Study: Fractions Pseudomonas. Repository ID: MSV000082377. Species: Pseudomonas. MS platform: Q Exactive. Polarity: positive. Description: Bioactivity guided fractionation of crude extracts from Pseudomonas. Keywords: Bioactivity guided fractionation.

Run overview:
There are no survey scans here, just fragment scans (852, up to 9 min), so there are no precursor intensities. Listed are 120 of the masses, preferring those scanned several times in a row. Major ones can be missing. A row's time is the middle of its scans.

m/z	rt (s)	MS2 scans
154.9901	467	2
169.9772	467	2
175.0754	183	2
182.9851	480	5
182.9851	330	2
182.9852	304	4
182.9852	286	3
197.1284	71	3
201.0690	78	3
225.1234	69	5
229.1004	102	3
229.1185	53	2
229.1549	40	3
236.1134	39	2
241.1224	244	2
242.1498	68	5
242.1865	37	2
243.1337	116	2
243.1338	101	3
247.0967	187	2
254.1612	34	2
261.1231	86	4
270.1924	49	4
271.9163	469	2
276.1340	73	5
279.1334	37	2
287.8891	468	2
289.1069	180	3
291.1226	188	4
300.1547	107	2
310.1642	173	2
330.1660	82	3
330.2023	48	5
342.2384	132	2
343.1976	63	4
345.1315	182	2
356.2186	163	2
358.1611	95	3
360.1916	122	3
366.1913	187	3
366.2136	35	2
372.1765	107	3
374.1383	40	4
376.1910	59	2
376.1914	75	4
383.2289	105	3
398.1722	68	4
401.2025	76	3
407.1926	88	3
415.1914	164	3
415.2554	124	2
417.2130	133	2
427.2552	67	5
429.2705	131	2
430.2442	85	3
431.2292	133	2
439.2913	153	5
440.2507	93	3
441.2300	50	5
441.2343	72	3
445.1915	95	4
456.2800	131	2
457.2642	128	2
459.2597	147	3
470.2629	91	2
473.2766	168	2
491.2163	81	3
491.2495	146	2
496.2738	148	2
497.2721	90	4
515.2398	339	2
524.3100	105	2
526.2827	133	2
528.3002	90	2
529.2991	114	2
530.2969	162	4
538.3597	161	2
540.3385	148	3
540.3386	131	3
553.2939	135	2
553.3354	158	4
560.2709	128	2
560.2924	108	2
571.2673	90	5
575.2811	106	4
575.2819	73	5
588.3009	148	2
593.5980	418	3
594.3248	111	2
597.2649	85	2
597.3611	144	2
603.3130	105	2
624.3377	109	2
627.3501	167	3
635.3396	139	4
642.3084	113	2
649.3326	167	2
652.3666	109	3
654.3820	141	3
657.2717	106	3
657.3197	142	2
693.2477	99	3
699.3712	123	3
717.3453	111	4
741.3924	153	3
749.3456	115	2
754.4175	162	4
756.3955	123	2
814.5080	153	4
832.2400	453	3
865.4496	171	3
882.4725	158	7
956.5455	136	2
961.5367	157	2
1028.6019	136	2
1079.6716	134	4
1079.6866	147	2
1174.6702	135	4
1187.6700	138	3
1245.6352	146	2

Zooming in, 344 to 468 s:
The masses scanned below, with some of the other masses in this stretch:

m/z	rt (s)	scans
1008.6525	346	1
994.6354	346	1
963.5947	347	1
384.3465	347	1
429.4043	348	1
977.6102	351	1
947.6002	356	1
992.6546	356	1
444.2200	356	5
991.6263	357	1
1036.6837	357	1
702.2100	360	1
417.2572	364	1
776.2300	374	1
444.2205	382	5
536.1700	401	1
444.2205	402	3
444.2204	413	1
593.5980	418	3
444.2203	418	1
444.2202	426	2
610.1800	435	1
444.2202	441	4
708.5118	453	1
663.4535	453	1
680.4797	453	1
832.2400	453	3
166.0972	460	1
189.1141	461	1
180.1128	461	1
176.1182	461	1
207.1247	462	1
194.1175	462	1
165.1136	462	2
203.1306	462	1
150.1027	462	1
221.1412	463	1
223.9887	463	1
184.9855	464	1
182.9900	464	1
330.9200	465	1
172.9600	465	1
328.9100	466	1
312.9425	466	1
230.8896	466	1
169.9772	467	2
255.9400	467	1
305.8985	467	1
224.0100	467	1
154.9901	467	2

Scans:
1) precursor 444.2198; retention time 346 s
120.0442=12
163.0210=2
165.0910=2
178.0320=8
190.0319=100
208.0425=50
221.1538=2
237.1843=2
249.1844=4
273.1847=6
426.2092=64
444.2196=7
C25H34NO4S+; most likely C25H33NO4S as [M+H]+. No structure assigned. Estimated probability 0.97.
Annotated peaks:
- m/z 120.0442 C7H6NO+
- m/z 178.0320 C9H8NOS+
- m/z 190.0319 C10H8NOS+
- m/z 208.0425 C10H10NO2S+
- m/z 273.1847 C18H25O2+
- m/z 426.2092 C25H32NO3S+ (loss of H2O)
- m/z 444.2196 precursor

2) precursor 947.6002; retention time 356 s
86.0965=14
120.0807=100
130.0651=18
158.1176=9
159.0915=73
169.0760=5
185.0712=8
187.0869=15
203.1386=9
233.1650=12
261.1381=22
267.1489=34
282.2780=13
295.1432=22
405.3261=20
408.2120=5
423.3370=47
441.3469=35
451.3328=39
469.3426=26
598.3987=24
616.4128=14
Fragments with one fitting formula: 159.0915 C10H11N2+, 158.1176 C8H16NO2+, 130.0651 C9H8N+, 120.0807 C8H10N+, 86.0965 C5H12N+. Commonly read as 159.0915 (tryptophan immonium), 130.0651 (indole methylene), 120.0807 (phenylalanine immonium), though other structures fit.

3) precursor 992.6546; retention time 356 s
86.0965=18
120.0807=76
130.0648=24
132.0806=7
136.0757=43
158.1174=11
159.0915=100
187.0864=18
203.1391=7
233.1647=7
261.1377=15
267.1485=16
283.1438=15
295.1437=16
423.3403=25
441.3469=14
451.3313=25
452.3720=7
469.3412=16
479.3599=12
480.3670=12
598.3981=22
Fragments with one fitting formula: 159.0915 C10H11N2+, 158.1174 C8H16NO2+, 136.0757 C8H10NO+, 132.0806 C9H10N+, 130.0648 C9H8N+, 120.0807 C8H10N+, 86.0965 C5H12N+. Commonly read as 159.0915 (tryptophan immonium), 136.0757 (tyrosine immonium), 130.0648 (indole methylene), though other structures fit.

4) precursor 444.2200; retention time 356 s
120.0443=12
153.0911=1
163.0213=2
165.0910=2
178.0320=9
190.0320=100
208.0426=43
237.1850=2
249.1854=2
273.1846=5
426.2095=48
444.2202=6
C25H34NO4S+; most likely C25H33NO4S as [M+H]+. No structure assigned. Estimated probability 0.97.
Annotated peaks:
- m/z 120.0443 C7H6NO+
- m/z 178.0320 C9H8NOS+
- m/z 190.0320 C10H8NOS+
- m/z 208.0426 C10H10NO2S+
- m/z 273.1846 C18H25O2+
- m/z 426.2095 C25H32NO3S+ (loss of H2O)
- m/z 444.2202 precursor

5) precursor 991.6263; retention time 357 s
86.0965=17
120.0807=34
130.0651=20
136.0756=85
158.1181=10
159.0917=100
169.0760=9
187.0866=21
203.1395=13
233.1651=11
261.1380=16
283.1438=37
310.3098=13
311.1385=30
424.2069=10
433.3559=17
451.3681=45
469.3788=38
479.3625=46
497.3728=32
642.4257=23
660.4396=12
Fragments with one fitting formula: 159.0917 C10H11N2+, 158.1181 C8H16NO2+, 136.0756 C8H10NO+, 130.0651 C9H8N+, 120.0807 C8H10N+, 86.0965 C5H12N+. Commonly read as 159.0917 (tryptophan immonium), 136.0756 (tyrosine immonium), 130.0651 (indole methylene), though other structures fit.

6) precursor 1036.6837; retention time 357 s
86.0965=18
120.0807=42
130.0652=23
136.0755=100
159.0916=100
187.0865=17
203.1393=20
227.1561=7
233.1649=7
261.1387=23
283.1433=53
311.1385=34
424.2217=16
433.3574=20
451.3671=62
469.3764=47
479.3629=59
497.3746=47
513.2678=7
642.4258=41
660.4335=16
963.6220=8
Fragments with one fitting formula: 159.0916 C10H11N2+, 136.0755 C8H10NO+, 130.0652 C9H8N+, 120.0807 C8H10N+, 86.0965 C5H12N+. Commonly read as 159.0916 (tryptophan immonium), 136.0755 (tyrosine immonium), 130.0652 (indole methylene), though other structures fit.

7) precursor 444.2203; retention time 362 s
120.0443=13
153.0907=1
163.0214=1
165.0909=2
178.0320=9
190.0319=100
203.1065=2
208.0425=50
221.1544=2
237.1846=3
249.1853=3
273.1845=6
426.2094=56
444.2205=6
C25H34NO4S+; most likely C25H33NO4S as [M+H]+. No structure assigned. Estimated probability 0.97.
Annotated peaks:
- m/z 120.0443 C7H6NO+
- m/z 178.0320 C9H8NOS+
- m/z 190.0319 C10H8NOS+
- m/z 208.0425 C10H10NO2S+
- m/z 273.1845 C18H25O2+
- m/z 426.2094 C25H32NO3S+ (loss of H2O)
- m/z 444.2205 precursor

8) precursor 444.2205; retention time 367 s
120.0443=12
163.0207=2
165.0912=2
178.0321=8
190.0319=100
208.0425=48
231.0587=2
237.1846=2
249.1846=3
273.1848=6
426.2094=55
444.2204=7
C25H34NO4S+; most likely C25H33NO4S as [M+H]+. No structure assigned. Estimated probability 0.97.
Annotated peaks:
- m/z 120.0443 C7H6NO+
- m/z 178.0321 C9H8NOS+
- m/z 190.0319 C10H8NOS+
- m/z 208.0425 C10H10NO2S+
- m/z 273.1848 C18H25O2+
- m/z 426.2094 C25H32NO3S+ (loss of H2O)
- m/z 444.2204 precursor

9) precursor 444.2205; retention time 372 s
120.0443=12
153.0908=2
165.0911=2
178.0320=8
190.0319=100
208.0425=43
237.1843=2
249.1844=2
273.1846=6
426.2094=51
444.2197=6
C25H34NO4S+; most likely C25H33NO4S as [M+H]+. No structure assigned. Estimated probability 0.97.
Annotated peaks:
- m/z 120.0443 C7H6NO+
- m/z 178.0320 C9H8NOS+
- m/z 190.0319 C10H8NOS+
- m/z 208.0425 C10H10NO2S+
- m/z 273.1846 C18H25O2+
- m/z 426.2094 C25H32NO3S+ (loss of H2O)
- m/z 444.2197 precursor

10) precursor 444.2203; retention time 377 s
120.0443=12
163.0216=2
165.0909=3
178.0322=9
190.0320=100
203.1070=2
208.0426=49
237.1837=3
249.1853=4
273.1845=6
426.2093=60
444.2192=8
C25H34NO4S+; most likely C25H33NO4S as [M+H]+. No structure assigned. Estimated probability 0.97.
Annotated peaks:
- m/z 120.0443 C7H6NO+
- m/z 178.0322 C9H8NOS+
- m/z 190.0320 C10H8NOS+
- m/z 208.0426 C10H10NO2S+
- m/z 249.1853 C16H25O2+
- m/z 273.1845 C18H25O2+
- m/z 426.2093 C25H32NO3S+ (loss of H2O)
- m/z 444.2192 precursor

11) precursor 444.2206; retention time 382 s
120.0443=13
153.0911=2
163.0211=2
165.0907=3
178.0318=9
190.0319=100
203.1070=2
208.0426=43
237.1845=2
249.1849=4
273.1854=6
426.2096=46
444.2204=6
C25H34NO4S+; most likely C25H33NO4S as [M+H]+. No structure assigned. Estimated probability 0.97.
Annotated peaks:
- m/z 120.0443 C7H6NO+
- m/z 178.0318 C9H8NOS+
- m/z 190.0319 C10H8NOS+
- m/z 208.0426 C10H10NO2S+
- m/z 273.1854 C18H25O2+
- m/z 426.2096 C25H32NO3S+ (loss of H2O)
- m/z 444.2204 precursor

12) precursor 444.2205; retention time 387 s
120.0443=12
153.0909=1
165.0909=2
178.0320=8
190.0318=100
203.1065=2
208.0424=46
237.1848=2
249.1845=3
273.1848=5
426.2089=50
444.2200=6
C25H34NO4S+; most likely C25H33NO4S as [M+H]+. No structure assigned. Estimated probability 0.97.
Annotated peaks:
- m/z 120.0443 C7H6NO+
- m/z 178.0320 C9H8NOS+
- m/z 190.0318 C10H8NOS+
- m/z 208.0424 C10H10NO2S+
- m/z 273.1848 C18H25O2+
- m/z 426.2089 C25H32NO3S+ (loss of H2O)
- m/z 444.2200 precursor

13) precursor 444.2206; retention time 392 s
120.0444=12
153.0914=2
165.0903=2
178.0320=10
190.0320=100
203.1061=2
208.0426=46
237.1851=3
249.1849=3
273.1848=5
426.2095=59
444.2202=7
C25H34NO4S+; most likely C25H33NO4S as [M+H]+. No structure assigned. Estimated probability 0.97.
Annotated peaks:
- m/z 120.0444 C7H6NO+
- m/z 178.0320 C9H8NOS+
- m/z 190.0320 C10H8NOS+
- m/z 208.0426 C10H10NO2S+
- m/z 273.1848 C18H25O2+
- m/z 426.2095 C25H32NO3S+ (loss of H2O)
- m/z 444.2202 precursor

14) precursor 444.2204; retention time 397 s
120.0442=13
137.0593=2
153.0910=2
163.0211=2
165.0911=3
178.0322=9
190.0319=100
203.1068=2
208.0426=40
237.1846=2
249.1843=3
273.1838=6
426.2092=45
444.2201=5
C25H34NO4S+; most likely C25H33NO4S as [M+H]+. No structure assigned. Estimated probability 0.97.
Annotated peaks:
- m/z 120.0442 C7H6NO+
- m/z 178.0322 C9H8NOS+
- m/z 190.0319 C10H8NOS+
- m/z 208.0426 C10H10NO2S+
- m/z 273.1838 C18H25O2+
- m/z 426.2092 C25H32NO3S+ (loss of H2O)
- m/z 444.2201 precursor

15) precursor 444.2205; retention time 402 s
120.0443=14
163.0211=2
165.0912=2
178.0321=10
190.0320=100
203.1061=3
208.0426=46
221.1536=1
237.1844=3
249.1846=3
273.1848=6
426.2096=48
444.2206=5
C25H34NO4S+; most likely C25H33NO4S as [M+H]+. No structure assigned. Estimated probability 0.97.
Annotated peaks:
- m/z 120.0443 C7H6NO+
- m/z 178.0321 C9H8NOS+
- m/z 190.0320 C10H8NOS+
- m/z 208.0426 C10H10NO2S+
- m/z 273.1848 C18H25O2+
- m/z 426.2096 C25H32NO3S+ (loss of H2O)
- m/z 444.2206 precursor

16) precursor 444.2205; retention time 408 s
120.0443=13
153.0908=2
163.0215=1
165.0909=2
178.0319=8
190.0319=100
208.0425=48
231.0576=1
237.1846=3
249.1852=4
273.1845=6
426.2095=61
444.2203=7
C25H34NO4S+; most likely C25H33NO4S as [M+H]+. No structure assigned. Estimated probability 0.97.
Annotated peaks:
- m/z 120.0443 C7H6NO+
- m/z 178.0319 C9H8NOS+
- m/z 190.0319 C10H8NOS+
- m/z 208.0425 C10H10NO2S+
- m/z 273.1845 C18H25O2+
- m/z 426.2095 C25H32NO3S+ (loss of H2O)
- m/z 444.2203 precursor

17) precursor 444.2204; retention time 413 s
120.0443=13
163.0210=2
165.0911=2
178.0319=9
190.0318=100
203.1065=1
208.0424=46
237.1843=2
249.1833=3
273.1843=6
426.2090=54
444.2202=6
C25H34NO4S+; most likely C25H33NO4S as [M+H]+. No structure assigned. Estimated probability 0.97.
Annotated peaks:
- m/z 120.0443 C7H6NO+
- m/z 178.0319 C9H8NOS+
- m/z 190.0318 C10H8NOS+
- m/z 208.0424 C10H10NO2S+
- m/z 273.1843 C18H25O2+
- m/z 426.2090 C25H32NO3S+ (loss of H2O)
- m/z 444.2202 precursor

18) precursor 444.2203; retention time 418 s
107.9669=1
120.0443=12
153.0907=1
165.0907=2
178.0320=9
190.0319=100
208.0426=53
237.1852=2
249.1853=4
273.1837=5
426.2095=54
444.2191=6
C25H34NO4S+; most likely C25H33NO4S as [M+H]+. No structure assigned. Estimated probability 0.97.
Annotated peaks:
- m/z 120.0443 C7H6NO+
- m/z 178.0320 C9H8NOS+
- m/z 190.0319 C10H8NOS+
- m/z 208.0426 C10H10NO2S+
- m/z 249.1853 C16H25O2+
- m/z 273.1837 C18H25O2+
- m/z 426.2095 C25H32NO3S+ (loss of H2O)
- m/z 444.2191 precursor

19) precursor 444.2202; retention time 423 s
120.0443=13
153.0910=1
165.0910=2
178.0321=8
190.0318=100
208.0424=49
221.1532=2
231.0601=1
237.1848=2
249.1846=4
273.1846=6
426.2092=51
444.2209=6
C25H34NO4S+; most likely C25H33NO4S as [M+H]+. No structure assigned. Estimated probability 0.97.
Annotated peaks:
- m/z 120.0443 C7H6NO+
- m/z 178.0321 C9H8NOS+
- m/z 190.0318 C10H8NOS+
- m/z 208.0424 C10H10NO2S+
- m/z 273.1846 C18H25O2+
- m/z 426.2092 C25H32NO3S+ (loss of H2O)
- m/z 444.2209 precursor

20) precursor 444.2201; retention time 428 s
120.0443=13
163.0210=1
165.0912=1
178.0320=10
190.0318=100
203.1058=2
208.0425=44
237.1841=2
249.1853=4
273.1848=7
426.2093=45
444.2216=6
C25H34NO4S+; most likely C25H33NO4S as [M+H]+. No structure assigned. Estimated probability 0.97.
Annotated peaks:
- m/z 120.0443 C7H6NO+
- m/z 178.0320 C9H8NOS+
- m/z 190.0318 C10H8NOS+
- m/z 208.0425 C10H10NO2S+
- m/z 249.1853 C16H25O2+
- m/z 273.1848 C18H25O2+
- m/z 426.2093 C25H32NO3S+ (loss of H2O)
- m/z 444.2216 precursor

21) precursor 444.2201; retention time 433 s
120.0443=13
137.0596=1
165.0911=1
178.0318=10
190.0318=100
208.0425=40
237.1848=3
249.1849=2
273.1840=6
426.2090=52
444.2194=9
C25H34NO4S+; most likely C25H33NO4S as [M+H]+. No structure assigned. Estimated probability 0.97.
Annotated peaks:
- m/z 120.0443 C7H6NO+
- m/z 178.0318 C9H8NOS+
- m/z 190.0318 C10H8NOS+
- m/z 208.0425 C10H10NO2S+
- m/z 273.1840 C18H25O2+
- m/z 426.2090 C25H32NO3S+ (loss of H2O)
- m/z 444.2194 precursor

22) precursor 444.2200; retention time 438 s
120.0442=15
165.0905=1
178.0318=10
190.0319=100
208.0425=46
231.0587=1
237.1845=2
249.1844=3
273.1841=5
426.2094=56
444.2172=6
C25H34NO4S+; most likely C25H33NO4S as [M+H]+. No structure assigned. Estimated probability 0.97.
Annotated peaks:
- m/z 120.0442 C7H6NO+
- m/z 178.0318 C9H8NOS+
- m/z 190.0319 C10H8NOS+
- m/z 208.0425 C10H10NO2S+
- m/z 273.1841 C18H25O2+
- m/z 426.2094 C25H32NO3S+ (loss of H2O)
- m/z 444.2172 precursor

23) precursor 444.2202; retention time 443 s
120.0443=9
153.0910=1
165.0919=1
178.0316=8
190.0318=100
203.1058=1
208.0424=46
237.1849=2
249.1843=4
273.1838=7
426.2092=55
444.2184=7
C25H34NO4S+; most likely C25H33NO4S as [M+H]+. No structure assigned. Estimated probability 0.97.
Annotated peaks:
- m/z 120.0443 C7H6NO+
- m/z 178.0316 C9H8NOS+
- m/z 190.0318 C10H8NOS+
- m/z 208.0424 C10H10NO2S+
- m/z 249.1843 C16H25O2+
- m/z 273.1838 C18H25O2+
- m/z 426.2092 C25H32NO3S+ (loss of H2O)
- m/z 444.2184 precursor

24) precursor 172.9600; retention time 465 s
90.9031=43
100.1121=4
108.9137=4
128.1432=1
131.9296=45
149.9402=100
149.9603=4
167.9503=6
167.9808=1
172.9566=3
Likely inorganic or metal-containing ion. Estimated probability 0.80.

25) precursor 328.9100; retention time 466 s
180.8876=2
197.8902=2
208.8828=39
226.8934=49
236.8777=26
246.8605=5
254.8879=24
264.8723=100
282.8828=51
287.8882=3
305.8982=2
Likely inorganic or metal-containing ion. Estimated probability 0.80.

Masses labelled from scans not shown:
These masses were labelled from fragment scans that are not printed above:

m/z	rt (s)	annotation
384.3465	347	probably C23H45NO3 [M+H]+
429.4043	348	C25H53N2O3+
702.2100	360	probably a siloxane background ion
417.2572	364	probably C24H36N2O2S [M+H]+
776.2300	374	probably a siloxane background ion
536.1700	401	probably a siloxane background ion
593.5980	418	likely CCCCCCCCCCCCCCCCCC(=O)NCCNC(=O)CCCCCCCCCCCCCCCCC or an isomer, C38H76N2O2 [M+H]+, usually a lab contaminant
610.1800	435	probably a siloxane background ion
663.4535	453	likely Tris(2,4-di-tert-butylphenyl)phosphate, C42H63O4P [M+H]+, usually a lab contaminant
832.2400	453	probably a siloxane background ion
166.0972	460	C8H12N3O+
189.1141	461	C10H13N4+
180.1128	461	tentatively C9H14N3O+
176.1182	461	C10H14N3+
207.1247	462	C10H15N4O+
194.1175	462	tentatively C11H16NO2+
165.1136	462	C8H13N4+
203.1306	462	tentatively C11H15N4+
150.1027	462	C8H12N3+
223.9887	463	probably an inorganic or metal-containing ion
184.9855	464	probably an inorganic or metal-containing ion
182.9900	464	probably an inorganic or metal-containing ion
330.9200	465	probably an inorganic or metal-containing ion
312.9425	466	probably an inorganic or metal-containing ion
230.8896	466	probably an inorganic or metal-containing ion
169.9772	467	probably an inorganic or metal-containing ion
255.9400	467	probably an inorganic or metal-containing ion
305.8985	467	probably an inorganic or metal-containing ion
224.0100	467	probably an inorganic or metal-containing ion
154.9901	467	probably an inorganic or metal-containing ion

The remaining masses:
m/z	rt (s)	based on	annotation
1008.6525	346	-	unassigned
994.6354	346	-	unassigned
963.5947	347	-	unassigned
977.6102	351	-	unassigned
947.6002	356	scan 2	unassigned
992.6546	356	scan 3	unassigned
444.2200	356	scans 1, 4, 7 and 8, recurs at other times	probably C25H33NO4S [M+H]+ (perhaps background, or a peak's tail)
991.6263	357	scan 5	unassigned
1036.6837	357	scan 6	unassigned
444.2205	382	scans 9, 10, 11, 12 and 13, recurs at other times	probably C25H33NO4S [M+H]+ (perhaps background, or a peak's tail)
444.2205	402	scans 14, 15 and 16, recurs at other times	probably C25H33NO4S [M+H]+ (perhaps background, or a peak's tail)
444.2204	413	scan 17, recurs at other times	probably C25H33NO4S [M+H]+ (perhaps background, or a peak's tail)
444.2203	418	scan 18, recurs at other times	probably C25H33NO4S [M+H]+ (perhaps background, or a peak's tail)
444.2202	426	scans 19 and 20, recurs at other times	probably C25H33NO4S [M+H]+ (perhaps background, or a peak's tail)
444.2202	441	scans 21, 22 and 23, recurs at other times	probably C25H33NO4S [M+H]+ (perhaps background, or a peak's tail)
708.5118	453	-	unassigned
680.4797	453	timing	probably [M+NH4]+ of the molecule that gives 663.4535 (likely Tris(2,4-di-tert-butylphenyl)phosphate), usually a lab contaminant
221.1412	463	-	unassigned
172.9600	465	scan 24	probably an inorganic or metal-containing ion
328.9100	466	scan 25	probably an inorganic or metal-containing ion

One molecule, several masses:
- At 453 s, 2 masses probably come from one molecule, likely Tris(2,4-di-tert-butylphenyl)phosphate (C42H63O4P), usually a lab contaminant: 663.4535 [M+H]+ and 680.4797 [M+NH4]+.